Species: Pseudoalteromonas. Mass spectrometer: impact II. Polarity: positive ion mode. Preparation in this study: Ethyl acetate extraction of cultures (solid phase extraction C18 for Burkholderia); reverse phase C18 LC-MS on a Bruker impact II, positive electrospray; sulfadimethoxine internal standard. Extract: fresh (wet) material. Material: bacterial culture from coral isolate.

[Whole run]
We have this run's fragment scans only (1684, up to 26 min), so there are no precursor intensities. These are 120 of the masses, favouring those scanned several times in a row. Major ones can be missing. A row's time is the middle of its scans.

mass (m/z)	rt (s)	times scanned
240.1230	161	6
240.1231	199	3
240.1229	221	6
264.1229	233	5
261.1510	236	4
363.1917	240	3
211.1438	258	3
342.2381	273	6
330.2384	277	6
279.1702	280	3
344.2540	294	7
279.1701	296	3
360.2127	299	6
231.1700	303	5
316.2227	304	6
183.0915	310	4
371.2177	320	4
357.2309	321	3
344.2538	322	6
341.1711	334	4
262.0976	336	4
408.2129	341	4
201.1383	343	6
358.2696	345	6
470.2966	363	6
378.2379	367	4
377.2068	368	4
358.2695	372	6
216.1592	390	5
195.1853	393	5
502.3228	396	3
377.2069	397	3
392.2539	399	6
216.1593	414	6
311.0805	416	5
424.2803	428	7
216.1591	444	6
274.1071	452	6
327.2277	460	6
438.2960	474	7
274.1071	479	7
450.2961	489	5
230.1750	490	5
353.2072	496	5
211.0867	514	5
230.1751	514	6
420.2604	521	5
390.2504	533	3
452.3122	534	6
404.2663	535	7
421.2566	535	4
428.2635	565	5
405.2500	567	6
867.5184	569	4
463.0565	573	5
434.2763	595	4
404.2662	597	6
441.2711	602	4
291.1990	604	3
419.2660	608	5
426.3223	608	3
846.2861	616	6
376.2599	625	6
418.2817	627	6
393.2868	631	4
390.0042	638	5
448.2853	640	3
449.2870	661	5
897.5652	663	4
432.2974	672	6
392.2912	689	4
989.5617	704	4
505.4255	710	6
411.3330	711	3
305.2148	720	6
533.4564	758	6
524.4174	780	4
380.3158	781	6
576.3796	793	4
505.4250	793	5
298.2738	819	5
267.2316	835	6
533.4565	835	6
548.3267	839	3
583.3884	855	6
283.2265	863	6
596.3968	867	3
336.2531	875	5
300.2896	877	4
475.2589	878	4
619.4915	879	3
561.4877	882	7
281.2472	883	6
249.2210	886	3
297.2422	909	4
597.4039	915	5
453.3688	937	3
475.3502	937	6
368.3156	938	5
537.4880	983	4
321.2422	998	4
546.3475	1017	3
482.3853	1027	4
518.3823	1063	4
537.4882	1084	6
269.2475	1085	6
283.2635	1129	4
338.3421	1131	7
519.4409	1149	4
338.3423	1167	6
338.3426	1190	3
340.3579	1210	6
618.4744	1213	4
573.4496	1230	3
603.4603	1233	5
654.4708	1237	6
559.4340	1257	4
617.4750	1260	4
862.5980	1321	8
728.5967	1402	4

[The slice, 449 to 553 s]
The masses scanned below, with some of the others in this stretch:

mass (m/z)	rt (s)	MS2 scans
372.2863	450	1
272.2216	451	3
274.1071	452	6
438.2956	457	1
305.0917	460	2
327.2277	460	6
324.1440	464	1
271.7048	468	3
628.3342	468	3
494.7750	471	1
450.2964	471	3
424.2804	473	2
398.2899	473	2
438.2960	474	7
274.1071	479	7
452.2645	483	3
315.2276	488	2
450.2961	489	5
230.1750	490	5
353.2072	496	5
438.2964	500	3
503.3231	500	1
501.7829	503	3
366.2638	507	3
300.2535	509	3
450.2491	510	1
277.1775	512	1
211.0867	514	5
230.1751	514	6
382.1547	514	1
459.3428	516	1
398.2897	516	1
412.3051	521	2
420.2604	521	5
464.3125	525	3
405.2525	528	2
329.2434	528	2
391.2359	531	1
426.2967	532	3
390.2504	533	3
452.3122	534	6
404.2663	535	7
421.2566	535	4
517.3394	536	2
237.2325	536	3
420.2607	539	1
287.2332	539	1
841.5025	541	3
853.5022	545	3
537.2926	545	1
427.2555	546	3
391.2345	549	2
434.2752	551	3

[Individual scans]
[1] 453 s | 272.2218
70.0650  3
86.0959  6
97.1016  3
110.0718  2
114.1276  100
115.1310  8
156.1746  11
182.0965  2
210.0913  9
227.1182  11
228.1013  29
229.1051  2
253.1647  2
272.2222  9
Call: Best ion formula, uncertain: C15H30NO3+. (p = 0.60).
Peak formulas, by exact mass: m/z 86.0959 C5H12N+; m/z 114.1276 C7H16N+; m/z 156.1746 C10H22N+; m/z 272.2222 precursor

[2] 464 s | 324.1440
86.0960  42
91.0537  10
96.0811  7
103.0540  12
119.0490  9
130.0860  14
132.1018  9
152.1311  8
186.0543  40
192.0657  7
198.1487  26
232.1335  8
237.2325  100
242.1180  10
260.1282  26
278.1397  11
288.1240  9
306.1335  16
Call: Neutral losses: H2O to 306.1335, CH2O2 + H2O to 260.1282. Fragments with one fitting formula: 132.1018 C6H14NO2+, 130.0860 C6H12NO2+, 103.0540 C8H7+, 96.0811 C6H10N+, 91.0537 C7H7+, 86.0960 C5H12N+. Possible markers: 86.0960 (leucine or isoleucine immonium). No formula scored well. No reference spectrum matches.

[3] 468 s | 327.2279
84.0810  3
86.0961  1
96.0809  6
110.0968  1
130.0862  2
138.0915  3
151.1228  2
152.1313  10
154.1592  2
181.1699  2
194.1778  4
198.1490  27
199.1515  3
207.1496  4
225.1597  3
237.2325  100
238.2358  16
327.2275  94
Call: Fragments with one fitting formula: 96.0809 C6H10N+. Ranked ion formulas (unconfirmed): C17H31N2O4+ 0.47. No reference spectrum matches.

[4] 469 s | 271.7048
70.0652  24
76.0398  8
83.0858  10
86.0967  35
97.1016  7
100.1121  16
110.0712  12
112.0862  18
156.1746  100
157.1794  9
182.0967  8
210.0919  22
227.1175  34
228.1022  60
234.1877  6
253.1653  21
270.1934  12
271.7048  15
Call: Fragments with one fitting formula: 70.0652 C4H8N+. Possible markers: 70.0652 (proline immonium). No formula scored well. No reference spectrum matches.

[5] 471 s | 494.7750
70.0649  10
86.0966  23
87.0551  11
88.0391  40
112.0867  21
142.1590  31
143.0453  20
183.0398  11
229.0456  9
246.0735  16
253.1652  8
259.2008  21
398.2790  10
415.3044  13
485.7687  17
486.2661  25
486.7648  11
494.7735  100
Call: Fragments with one fitting formula: 143.0453 C5H7N2O3+, 142.1590 C9H20N+, 112.0867 C5H10N3+, 88.0391 C3H6NO2+, 87.0551 C3H7N2O+, 86.0966 C5H12N+, 70.0649 C4H8N+. Possible markers: 86.0966 (leucine or isoleucine immonium), 70.0649 (proline immonium). No formula scored well. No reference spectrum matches.

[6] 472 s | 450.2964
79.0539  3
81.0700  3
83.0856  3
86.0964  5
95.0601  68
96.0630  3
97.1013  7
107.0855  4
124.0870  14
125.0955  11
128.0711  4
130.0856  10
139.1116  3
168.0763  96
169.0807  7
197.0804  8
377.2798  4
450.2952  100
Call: Ranked ion formulas (unconfirmed): C24H40N3O5+ 0.60. Top candidate: [M+H]+ of C24H39N3O5. Assuming C24H40N3O5+: fragment formulas: 377.2798 C22H37N2O3+, 197.0804 C10H13O4+, 168.0763 C7H10N3O2+, 130.0856 C6H12NO2+, 128.0711 C6H10NO2+, 125.0955 C8H13O+, 124.0870 C6H10N3+, 107.0855 C8H11+, 97.1013 C7H13+, 95.0601 C5H7N2+, 86.0964 C5H12N+. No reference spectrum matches.

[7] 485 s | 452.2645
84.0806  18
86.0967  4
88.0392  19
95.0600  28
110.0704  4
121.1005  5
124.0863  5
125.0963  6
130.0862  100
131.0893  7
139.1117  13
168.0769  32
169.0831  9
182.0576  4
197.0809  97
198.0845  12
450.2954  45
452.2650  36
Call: Fragments with one fitting formula: 139.1117 C9H15O+, 130.0862 C6H12NO2+, 125.0963 C8H13O+, 124.0863 C6H10N3+, 121.1005 C9H13+, 95.0600 C5H7N2+, 88.0392 C3H6NO2+, 84.0806 C5H10N+. Possible markers: 84.0806 (lysine or pipecolate immonium). No formula scored well. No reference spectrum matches.

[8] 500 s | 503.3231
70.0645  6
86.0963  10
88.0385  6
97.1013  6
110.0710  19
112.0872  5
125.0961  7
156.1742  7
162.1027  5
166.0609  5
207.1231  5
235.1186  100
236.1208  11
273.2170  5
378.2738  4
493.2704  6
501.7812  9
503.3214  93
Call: Fragments with one fitting formula: 156.1742 C10H22N+, 125.0961 C8H13O+, 110.0710 C5H8N3+, 97.1013 C7H13+, 88.0385 C3H6NO2+, 86.0963 C5H12N+, 70.0645 C4H8N+. Possible markers: 110.0710 (histidine immonium). No formula scored well. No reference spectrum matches.

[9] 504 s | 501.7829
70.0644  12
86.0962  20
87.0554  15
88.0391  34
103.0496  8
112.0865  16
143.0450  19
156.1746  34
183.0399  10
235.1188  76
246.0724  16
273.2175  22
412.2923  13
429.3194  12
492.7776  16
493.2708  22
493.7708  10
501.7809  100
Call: Fragments with one fitting formula: 156.1746 C10H22N+, 143.0450 C5H7N2O3+, 112.0865 C5H10N3+, 103.0496 C3H7N2O2+, 88.0391 C3H6NO2+, 87.0554 C3H7N2O+, 86.0962 C5H12N+, 70.0644 C4H8N+. Possible markers: 86.0962 (leucine or isoleucine immonium), 70.0644 (proline immonium). No formula scored well. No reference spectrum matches.

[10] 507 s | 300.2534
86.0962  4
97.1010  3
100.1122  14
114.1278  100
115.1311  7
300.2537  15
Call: Composition C17H34NO3+; not identified further. This scan alone may not settle the call. (p = 0.92).
Peak formulas, by exact mass: m/z 100.1122 C6H14N+; m/z 114.1278 C7H16N+; m/z 300.2537 precursor

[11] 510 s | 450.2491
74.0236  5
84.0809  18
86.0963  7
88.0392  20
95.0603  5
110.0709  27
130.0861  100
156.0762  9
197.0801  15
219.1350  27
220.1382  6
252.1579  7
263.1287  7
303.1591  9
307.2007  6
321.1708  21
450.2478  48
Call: Fragments with one fitting formula: 156.0762 C6H10N3O2+, 130.0861 C6H12NO2+, 110.0709 C5H8N3+, 88.0392 C3H6NO2+, 86.0963 C5H12N+, 84.0809 C5H10N+. Possible markers: 110.0709 (histidine immonium), 84.0809 (lysine or pipecolate immonium). No formula scored well. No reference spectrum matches.

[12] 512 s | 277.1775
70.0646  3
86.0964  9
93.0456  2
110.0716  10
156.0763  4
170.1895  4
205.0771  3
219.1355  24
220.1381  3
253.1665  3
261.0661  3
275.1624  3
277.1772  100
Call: Fragments with one fitting formula: 170.1895 C11H24N+, 86.0964 C5H12N+, 70.0646 C4H8N+. Possible markers: 86.0964 (leucine or isoleucine immonium). No formula scored well. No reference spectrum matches.

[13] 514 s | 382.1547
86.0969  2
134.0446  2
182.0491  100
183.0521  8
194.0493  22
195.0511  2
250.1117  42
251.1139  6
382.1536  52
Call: Likely CSc1nc(NCC=C(C)C)c2ncn(C3OC(CO)C(O)C3O)c2n1 (C16H23N5O4S, [M+H]+). (p = 0.77). Likely class: Purine nucleosides.
Chance of each structure for C16H23N5O4S [M+H]+: CSc1nc(NCC=C(C)C)c2ncn(C3OC(CO)C(O)C3O)c2n1 0.77; other 0.23
Peak formulas, by exact mass: m/z 182.0491 C6H8N5S+; m/z 194.0493 C7H8N5S+; m/z 250.1117 C11H16N5S+ (piece *n1cnc2c(NCC=C(C)C)nc(SC)nc21); m/z 382.1536 precursor

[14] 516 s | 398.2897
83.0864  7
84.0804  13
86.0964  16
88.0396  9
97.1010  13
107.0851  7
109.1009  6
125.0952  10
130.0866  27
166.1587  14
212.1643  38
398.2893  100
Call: C22H40NO5+; most likely C22H39NO5 as [M+H]+. No structure assigned. (p = 0.71).
Peak formulas, by exact mass: m/z 83.0864 C6H11+; m/z 84.0804 C5H10N+; m/z 86.0964 C5H12N+; m/z 88.0396 C3H6NO2+; m/z 97.1010 C7H13+; m/z 107.0851 C8H11+; m/z 109.1009 C8H13+; m/z 125.0952 C8H13O+; m/z 130.0866 C6H12NO2+; m/z 166.1587 C11H20N+; m/z 212.1643 C12H22NO2+; m/z 398.2893 precursor

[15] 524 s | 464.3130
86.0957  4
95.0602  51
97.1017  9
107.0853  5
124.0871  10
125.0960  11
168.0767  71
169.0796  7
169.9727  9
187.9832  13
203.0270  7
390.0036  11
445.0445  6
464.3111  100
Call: Fragments with one fitting formula: 168.0767 C7H10N3O2+, 125.0960 C8H13O+, 107.0853 C8H11+, 97.1017 C7H13+, 95.0602 C5H7N2+, 86.0957 C5H12N+. No formula scored well. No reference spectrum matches.

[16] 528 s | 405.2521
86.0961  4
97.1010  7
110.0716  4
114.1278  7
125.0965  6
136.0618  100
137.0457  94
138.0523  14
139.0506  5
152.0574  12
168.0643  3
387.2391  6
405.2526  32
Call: Fragments with one fitting formula: 137.0457 C5H5N4O+, 136.0618 C5H6N5+, 125.0965 C8H13O+, 114.1278 C7H16N+, 97.1010 C7H13+. Possible markers: 136.0618 (protonated adenine). No formula scored well. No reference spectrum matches.

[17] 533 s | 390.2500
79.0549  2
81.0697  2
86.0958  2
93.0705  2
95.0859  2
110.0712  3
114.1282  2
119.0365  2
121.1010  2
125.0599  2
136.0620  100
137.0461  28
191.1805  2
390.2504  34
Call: No formula scored well. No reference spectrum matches.

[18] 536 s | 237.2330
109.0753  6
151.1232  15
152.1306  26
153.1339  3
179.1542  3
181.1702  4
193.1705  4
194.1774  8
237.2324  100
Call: C15H29N2+; most likely C15H28N2 as [M+H]+. No structure assigned. (p = 0.91).
Chance of each structure for C15H28N2 [M+H]+: CC(C)Cc1nc(CC(C)C)c(CC(C)C)[nH]1 (in silico) 0.16; other 0.84
Peak formulas, by exact mass: m/z 109.0753 C6H9N2+; m/z 151.1232 C9H15N2+ loss of C6H14; m/z 179.1542 C11H19N2+ loss of C4H10; m/z 181.1702 C11H21N2+ loss of C4H8; m/z 193.1705 C12H21N2+ loss of C3H8; m/z 237.2324 precursor

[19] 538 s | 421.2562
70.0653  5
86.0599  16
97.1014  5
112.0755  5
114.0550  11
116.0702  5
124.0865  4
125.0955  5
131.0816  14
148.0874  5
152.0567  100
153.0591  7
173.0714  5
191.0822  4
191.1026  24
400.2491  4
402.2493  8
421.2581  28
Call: Fragments with one fitting formula: 131.0816 C5H11N2O2+, 114.0550 C5H8NO2+, 86.0599 C4H8NO+, 70.0653 C4H8N+. No formula scored well. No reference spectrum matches.

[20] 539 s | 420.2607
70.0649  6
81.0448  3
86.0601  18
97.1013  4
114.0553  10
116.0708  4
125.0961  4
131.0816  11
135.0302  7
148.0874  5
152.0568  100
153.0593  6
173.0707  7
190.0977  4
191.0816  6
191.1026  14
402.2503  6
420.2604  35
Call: Best ion formula, uncertain: C21H34N5O4+. This scan alone may not settle the call. (p = 0.66).
Chance of each structure for C21H33N5O4 [M+H]+: O=C(O)CCCCCCCCCCCCCCC(=O)Nc1nc2[nH]cnc2c(=O)[nH]1 (in silico) 0.10; other 0.90
Peak formulas, by exact mass: m/z 70.0649 C4H8N+; m/z 86.0601 C4H8NO+; m/z 97.1013 C7H13+; m/z 114.0553 C5H8NO2+; m/z 116.0708 C5H10NO2+; m/z 131.0816 C5H11N2O2+; m/z 135.0302 C5H3N4O+; m/z 148.0874 C8H10N3+; m/z 152.0568 C5H6N5O+; m/z 173.0707 C10H9N2O+; m/z 191.0816 C10H11N2O2+; m/z 191.1026 C7H15N2O4+; m/z 402.2503 C21H32N5O3+ loss of H2O; m/z 420.2604 precursor

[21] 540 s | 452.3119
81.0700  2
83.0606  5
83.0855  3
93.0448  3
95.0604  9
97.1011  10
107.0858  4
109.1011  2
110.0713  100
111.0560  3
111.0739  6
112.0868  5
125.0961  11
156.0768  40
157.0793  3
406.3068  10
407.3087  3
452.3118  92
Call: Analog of FA 18:2 amide of histidine; mass difference +34.0055, +H2O2. So [M+H]+ of C24H41N3O5. Likely change: two hydroxyls across a double bond. The formula is firmer than the structure.
Peak formulas, by exact mass: m/z 81.0700 C6H9+; m/z 83.0606 C4H7N2+; m/z 93.0448 C5H5N2+; m/z 95.0604 C5H7N2+; m/z 110.0713 C5H8N3+; m/z 112.0868 C5H10N3+; m/z 156.0768 C6H10N3O2+; m/z 406.3068 C23H40N3O3+ loss of CH2O2; m/z 452.3118 precursor

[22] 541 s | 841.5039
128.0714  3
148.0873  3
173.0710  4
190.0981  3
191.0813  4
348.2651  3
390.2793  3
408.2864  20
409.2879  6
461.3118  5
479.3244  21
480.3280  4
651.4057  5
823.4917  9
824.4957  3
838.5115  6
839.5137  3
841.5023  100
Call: Neutral losses: H2O to 823.4917. No formula scored well. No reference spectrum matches.

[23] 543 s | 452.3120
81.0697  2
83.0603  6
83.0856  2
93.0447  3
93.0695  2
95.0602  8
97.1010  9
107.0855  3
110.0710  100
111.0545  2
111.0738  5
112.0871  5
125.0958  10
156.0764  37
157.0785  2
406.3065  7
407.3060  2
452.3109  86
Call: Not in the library, but it fragments like FA 18:2 amide of histidine offset by +34.0055 = +H2O2. So [M+H]+ of C24H41N3O5. Reads as two hydroxyls across a double bond. The link is tentative.
Peak formulas, by exact mass: m/z 81.0697 C6H9+; m/z 83.0603 C4H7N2+; m/z 93.0447 C5H5N2+; m/z 95.0602 C5H7N2+; m/z 110.0710 C5H8N3+; m/z 112.0871 C5H10N3+; m/z 156.0764 C6H10N3O2+; m/z 406.3065 C23H40N3O3+ loss of CH2O2; m/z 452.3109 precursor

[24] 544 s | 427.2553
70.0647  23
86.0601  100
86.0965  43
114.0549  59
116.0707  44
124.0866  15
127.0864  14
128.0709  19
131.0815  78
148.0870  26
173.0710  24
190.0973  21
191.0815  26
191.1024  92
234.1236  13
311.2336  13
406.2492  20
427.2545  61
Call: Fragments with one fitting formula: 148.0870 C8H10N3+, 131.0815 C5H11N2O2+, 128.0709 C6H10NO2+, 127.0864 C6H11N2O+, 124.0866 C6H10N3+, 116.0707 C5H10NO2+, 114.0549 C5H8NO2+, 86.0965 C5H12N+, 86.0601 C4H8NO+, 70.0647 C4H8N+. Possible markers: 86.0965 (leucine or isoleucine immonium), 70.0647 (proline immonium). Ranked ion formulas (unconfirmed): C20H35N4O6+ 0.21. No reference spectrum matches.

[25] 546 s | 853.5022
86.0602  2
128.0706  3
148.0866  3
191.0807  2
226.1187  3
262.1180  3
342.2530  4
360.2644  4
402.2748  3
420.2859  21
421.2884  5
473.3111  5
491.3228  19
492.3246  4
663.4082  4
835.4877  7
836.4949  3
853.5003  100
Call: Fragments with one fitting formula: 148.0866 C8H10N3+, 128.0706 C6H10NO2+, 86.0602 C4H8NO+. No formula scored well. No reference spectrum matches.

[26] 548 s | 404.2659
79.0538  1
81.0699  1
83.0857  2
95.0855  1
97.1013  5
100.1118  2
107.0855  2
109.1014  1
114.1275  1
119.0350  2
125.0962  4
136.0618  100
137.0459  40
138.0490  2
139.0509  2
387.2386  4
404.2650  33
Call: C21H34N5O3+; most likely C21H33N5O3 as [M+H]+. No structure assigned. (p = 0.99). Likely class: Imidazopyrimidines.
Chance of each structure for C21H33N5O3 [M+H]+: O=C(O)CCCCCCCCCCCCCCC(=O)Nc1ncnc2nc[nH]c12 (in silico) 0.20; other 0.80
Peak formulas, by exact mass: m/z 97.1013 C7H13+; m/z 125.0962 C8H13O+; m/z 136.0618 C5H6N5+; m/z 137.0459 C5H5N4O+; m/z 404.2650 precursor

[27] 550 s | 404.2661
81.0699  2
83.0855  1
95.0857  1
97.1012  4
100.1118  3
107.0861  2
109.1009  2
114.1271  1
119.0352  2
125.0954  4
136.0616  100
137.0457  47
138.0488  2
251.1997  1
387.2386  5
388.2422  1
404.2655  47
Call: C21H34N5O3+; most likely C21H33N5O3 as [M+H]+. No structure assigned. (p = 0.99). Likely class: Imidazopyrimidines.
Chance of each structure for C21H33N5O3 [M+H]+: O=C(O)CCCCCCCCCCCCCCC(=O)Nc1ncnc2nc[nH]c12 (in silico) 0.20; other 0.80
Peak formulas, by exact mass: m/z 97.1012 C7H13+; m/z 125.0954 C8H13O+; m/z 136.0616 C5H6N5+; m/z 137.0457 C5H5N4O+; m/z 387.2386 C21H31N4O3+ loss of NH3; m/z 404.2655 precursor

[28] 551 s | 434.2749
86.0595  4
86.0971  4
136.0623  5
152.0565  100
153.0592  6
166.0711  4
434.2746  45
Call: C22H36N5O4+; most likely C22H35N5O4 as [M+H]+. No structure assigned. (p = 0.87).
Chance of each structure for C22H35N5O4 [M+H]+: O=C(O)CCCCCCCCCCCCCCCC(=O)Nc1nc2[nH]cnc2c(=O)[nH]1 (in silico) 0.20; other 0.80
Peak formulas, by exact mass: m/z 86.0595 C4H8NO+; m/z 136.0623 C5H6N5+; m/z 152.0565 C5H6N5O+; m/z 434.2746 precursor

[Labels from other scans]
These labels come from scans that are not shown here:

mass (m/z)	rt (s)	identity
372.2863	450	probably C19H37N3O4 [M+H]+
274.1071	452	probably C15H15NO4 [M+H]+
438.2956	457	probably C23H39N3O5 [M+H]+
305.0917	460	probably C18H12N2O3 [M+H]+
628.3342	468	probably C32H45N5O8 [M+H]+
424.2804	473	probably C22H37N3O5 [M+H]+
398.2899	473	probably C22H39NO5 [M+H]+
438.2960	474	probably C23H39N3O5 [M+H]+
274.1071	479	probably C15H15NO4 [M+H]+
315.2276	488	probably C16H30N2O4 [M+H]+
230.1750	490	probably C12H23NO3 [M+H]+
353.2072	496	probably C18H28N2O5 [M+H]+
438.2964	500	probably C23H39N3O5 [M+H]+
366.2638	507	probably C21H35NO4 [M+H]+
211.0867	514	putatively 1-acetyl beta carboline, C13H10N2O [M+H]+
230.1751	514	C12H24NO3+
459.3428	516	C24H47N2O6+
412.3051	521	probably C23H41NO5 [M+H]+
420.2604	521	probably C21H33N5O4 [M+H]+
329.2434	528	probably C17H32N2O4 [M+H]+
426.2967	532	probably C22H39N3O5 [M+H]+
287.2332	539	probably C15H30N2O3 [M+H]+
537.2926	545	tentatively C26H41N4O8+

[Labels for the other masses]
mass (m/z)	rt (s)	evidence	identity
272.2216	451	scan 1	tentatively C15H30NO3+
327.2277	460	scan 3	unknown
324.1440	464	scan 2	unknown
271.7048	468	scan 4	unknown
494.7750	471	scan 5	unknown
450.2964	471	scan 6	unknown
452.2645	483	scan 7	unknown
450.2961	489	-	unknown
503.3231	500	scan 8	unknown
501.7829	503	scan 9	unknown
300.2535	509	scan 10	probably C17H34NO3+
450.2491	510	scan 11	unknown
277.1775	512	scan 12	unknown
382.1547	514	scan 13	likely CSc1nc(NCC=C(C)C)c2ncn(C3OC(CO)C(O)C3O)c2n1, C16H23N5O4S [M+H]+
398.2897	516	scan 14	probably C22H39NO5 [M+H]+
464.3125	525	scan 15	unknown
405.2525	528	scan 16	unknown
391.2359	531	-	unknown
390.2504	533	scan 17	unknown
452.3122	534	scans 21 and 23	probably C24H41N3O5 [M+H]+
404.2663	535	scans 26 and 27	probably C21H33N5O3 [M+H]+
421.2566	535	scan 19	unknown
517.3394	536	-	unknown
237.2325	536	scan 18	probably C15H28N2 [M+H]+
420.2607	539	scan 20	tentatively C21H34N5O4+
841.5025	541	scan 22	unknown
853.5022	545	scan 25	unknown
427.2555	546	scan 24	unknown
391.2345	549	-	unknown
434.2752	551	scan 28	probably C22H35N5O4 [M+H]+